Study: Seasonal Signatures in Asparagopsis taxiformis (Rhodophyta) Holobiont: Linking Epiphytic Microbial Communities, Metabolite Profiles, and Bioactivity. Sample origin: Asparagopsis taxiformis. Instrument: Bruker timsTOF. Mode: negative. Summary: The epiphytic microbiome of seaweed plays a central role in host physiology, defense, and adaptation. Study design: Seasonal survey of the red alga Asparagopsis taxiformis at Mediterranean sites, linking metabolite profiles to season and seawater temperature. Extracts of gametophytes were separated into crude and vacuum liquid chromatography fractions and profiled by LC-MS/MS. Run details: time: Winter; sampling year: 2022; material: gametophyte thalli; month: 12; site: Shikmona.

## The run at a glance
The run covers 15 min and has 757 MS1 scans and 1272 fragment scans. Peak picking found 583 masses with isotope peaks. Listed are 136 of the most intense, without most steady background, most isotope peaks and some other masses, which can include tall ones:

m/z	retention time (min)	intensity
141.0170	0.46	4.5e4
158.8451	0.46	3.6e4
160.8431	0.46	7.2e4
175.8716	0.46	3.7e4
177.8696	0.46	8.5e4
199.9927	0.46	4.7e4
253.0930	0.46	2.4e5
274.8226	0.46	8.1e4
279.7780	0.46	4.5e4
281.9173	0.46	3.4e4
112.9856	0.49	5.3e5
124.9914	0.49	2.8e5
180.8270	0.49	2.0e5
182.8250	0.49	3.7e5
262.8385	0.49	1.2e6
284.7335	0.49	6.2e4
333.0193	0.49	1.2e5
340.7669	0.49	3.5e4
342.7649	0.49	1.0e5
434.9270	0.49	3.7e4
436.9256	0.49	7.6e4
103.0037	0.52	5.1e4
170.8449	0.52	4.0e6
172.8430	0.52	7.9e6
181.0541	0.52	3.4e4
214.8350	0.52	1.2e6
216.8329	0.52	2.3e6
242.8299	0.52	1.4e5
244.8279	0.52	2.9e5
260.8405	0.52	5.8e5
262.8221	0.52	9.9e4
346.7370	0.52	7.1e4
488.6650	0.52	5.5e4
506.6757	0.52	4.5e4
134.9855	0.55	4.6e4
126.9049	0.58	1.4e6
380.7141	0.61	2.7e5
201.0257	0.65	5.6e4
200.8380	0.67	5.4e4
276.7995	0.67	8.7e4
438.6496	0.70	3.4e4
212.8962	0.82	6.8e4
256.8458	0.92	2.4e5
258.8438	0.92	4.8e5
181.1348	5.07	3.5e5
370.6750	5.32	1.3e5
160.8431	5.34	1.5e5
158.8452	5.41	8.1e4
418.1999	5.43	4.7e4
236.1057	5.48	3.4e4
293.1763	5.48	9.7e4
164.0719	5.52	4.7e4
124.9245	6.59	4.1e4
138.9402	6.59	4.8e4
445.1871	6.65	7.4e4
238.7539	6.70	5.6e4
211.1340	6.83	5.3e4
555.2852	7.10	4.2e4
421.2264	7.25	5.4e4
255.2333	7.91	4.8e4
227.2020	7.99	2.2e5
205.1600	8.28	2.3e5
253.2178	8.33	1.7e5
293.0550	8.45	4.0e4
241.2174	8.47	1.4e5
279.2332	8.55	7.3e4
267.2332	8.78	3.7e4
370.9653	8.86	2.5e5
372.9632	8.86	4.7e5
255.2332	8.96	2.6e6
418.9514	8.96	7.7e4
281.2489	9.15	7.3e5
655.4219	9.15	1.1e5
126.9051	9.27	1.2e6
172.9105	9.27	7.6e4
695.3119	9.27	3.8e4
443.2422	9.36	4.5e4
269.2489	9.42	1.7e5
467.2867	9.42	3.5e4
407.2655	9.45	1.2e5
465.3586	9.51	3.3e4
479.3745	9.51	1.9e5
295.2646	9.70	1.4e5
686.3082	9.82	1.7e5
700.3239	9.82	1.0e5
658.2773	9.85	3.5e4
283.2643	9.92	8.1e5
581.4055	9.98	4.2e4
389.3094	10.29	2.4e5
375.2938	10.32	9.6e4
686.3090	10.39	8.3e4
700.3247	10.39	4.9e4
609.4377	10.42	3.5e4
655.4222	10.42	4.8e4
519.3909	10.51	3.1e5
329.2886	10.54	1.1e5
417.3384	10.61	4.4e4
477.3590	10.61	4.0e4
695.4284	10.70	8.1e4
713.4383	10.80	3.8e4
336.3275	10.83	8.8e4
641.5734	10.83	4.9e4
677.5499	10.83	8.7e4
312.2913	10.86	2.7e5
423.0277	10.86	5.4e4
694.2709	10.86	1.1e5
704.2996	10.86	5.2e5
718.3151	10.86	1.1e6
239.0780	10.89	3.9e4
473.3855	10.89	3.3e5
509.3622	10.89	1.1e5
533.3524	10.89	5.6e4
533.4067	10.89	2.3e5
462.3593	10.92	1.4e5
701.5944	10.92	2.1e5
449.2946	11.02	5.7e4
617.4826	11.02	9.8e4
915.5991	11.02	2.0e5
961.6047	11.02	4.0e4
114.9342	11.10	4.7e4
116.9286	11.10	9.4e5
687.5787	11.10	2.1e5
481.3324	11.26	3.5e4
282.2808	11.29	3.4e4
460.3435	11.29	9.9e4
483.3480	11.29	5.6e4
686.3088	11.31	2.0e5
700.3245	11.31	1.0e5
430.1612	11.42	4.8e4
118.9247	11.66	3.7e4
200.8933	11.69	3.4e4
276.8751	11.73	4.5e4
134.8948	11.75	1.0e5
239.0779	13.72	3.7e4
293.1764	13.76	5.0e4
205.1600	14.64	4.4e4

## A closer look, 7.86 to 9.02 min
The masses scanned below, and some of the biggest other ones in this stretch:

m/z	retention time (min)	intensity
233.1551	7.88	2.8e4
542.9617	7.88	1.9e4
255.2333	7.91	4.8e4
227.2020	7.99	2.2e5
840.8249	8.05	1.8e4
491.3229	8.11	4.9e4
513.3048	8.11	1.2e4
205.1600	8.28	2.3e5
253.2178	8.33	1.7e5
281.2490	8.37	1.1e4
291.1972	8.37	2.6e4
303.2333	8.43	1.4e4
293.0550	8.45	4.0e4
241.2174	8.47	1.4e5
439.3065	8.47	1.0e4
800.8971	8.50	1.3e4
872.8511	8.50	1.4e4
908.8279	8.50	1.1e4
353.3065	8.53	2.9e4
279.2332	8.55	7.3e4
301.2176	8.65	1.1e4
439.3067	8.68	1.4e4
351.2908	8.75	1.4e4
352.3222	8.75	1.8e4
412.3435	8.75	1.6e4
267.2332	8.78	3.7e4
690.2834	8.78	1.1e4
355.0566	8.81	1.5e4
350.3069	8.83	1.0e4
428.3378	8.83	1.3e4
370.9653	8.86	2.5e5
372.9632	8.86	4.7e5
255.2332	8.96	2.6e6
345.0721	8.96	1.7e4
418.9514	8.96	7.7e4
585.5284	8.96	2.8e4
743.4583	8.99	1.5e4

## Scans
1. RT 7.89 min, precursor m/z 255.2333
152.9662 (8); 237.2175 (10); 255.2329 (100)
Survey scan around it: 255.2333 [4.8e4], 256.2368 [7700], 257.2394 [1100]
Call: The ion is C16H31O2-. May be an in-source fragment.

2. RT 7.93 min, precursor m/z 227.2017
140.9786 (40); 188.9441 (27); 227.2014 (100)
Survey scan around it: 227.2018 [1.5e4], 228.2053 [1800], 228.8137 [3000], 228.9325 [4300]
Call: The ion is C14H27O2-. This scan alone may not settle the call.

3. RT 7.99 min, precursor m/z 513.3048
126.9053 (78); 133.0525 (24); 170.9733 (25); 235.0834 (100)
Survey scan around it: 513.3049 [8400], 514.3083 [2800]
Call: Best ion formula, uncertain: C25H46NaO9-. Another ion of the same compound would help confirm this. Much of the strong signal is not assigned to this ion.

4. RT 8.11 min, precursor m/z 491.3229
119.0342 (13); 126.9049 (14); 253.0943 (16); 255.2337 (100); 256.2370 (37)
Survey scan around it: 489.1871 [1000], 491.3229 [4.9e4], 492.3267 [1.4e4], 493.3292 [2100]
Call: Tentatively the lipid MGMG 16:0 (C25H48O9, [M-H]-). This scan alone may not settle the call. Confidence 0.62.
Peaks:
255.2337 = C16H31O2-
119.0342 = C4H7O4-

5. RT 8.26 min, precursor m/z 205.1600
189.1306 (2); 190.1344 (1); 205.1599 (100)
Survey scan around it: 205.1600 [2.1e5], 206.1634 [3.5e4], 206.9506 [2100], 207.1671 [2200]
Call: The ion is C14H21O-. This scan alone may not settle the call.

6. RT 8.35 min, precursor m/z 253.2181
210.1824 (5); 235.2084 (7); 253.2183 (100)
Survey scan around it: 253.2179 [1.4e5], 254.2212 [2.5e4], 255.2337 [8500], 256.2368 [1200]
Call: The ion is C16H29O2-. This scan alone may not settle the call.

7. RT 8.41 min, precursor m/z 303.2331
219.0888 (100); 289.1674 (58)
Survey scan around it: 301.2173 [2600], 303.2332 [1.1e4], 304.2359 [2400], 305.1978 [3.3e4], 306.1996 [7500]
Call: Best ion formula, uncertain: C20H31O2-. Much of the strong signal is not assigned to this ion.

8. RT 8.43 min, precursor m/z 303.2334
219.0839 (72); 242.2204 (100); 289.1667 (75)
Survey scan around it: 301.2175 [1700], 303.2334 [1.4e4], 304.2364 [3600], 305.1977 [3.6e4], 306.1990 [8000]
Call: Best ion formula, uncertain: C20H31O2-. Much of the strong signal is not assigned to this ion.

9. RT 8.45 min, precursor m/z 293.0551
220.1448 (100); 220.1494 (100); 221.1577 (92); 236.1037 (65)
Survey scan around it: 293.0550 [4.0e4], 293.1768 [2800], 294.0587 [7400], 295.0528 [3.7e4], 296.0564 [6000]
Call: Best ion formula, uncertain: C10H14ClN2O6-. This spectrum alone may not be enough to confirm it. Much of the strong signal is not assigned to this ion.

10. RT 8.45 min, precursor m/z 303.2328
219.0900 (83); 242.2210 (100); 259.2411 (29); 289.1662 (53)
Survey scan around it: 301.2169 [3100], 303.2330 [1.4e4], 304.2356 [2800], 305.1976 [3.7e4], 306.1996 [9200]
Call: Best ion formula, uncertain: C20H31O2-. Much of the strong signal is not assigned to this ion.

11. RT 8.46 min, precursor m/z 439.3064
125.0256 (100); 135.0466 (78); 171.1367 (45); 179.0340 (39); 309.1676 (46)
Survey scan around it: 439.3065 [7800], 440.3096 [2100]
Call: Best ion formula, uncertain: C25H43O6-. This scan alone may not settle the call.

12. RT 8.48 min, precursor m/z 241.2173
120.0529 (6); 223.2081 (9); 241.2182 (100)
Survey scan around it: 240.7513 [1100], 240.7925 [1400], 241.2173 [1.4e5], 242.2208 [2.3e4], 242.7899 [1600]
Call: The ion is C15H29O2-. This scan alone may not settle the call.

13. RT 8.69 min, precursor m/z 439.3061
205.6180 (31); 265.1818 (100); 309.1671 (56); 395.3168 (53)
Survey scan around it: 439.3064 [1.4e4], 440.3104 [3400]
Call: Likely formula C25H44O6 ([M-H]-, ion C25H43O6-). Confidence 0.72.
Peaks:
395.3168 = C24H43O4- loss of CO2
265.1818 = C16H25O3-

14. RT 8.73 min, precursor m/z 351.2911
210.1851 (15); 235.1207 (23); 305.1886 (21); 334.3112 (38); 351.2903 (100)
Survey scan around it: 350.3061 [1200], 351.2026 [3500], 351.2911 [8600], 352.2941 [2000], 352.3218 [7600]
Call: Best ion formula, uncertain: C22H39O3-. This scan alone may not settle the call.

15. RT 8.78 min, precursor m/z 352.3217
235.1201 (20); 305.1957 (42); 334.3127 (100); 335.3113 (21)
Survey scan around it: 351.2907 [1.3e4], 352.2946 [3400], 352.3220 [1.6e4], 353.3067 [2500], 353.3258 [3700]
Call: The ion is C22H42NO2-. This scan alone may not settle the call. Confidence 0.94.
Peaks:
334.3127 = C22H40NO- loss of H2O

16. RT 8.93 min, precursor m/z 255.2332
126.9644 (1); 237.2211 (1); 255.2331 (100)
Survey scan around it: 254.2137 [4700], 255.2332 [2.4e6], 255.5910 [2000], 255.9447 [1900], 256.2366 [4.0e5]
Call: The ion is C16H31O2-. This scan alone may not settle the call.

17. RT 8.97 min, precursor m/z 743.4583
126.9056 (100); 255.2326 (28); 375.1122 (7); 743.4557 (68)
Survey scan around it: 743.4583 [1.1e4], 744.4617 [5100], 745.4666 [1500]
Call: Best ion formula, uncertain: C39H67O13-. This scan alone may not settle the call. Much of the strong signal is not assigned to this ion.

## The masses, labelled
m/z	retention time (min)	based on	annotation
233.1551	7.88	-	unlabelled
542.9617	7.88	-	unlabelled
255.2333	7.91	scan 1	probably C16H31O2-
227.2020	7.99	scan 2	probably C14H27O2-
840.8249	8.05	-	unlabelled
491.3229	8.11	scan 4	tentatively MGMG 16:0, C25H48O9 [M-H]-
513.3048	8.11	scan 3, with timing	probably [M+Na-2H]- of the molecule that gives 491.3229 (tentatively MGMG 16:0)
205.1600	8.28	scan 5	probably C14H21O-
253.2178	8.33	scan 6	probably C16H29O2-
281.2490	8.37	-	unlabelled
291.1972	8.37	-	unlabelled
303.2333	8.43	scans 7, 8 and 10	tentatively C20H31O2- (the spectrum may be mixed)
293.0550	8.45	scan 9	tentatively C10H14ClN2O6- (the spectrum may be mixed)
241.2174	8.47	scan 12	probably C15H29O2-
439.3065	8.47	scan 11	tentatively C25H43O6-
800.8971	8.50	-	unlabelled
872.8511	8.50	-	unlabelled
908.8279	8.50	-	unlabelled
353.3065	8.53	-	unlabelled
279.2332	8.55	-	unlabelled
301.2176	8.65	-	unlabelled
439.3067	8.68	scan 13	probably C25H44O6 [M-H]-
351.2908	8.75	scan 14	tentatively C22H39O3-
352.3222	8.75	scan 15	probably C22H42NO2-
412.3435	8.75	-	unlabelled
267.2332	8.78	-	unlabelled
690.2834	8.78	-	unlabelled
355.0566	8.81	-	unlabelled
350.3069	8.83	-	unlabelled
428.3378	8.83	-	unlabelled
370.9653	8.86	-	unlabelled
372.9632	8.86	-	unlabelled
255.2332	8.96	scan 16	probably C16H31O2-
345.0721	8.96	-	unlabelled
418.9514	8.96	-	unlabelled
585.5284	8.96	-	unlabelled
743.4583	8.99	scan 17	tentatively C39H67O13- (the spectrum may be mixed)

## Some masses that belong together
- At 8.11 min, 2 masses probably come from one molecule, tentatively MGMG 16:0 (C25H48O9): 491.3229 [M-H]- and 513.3048 [M+Na-2H]-.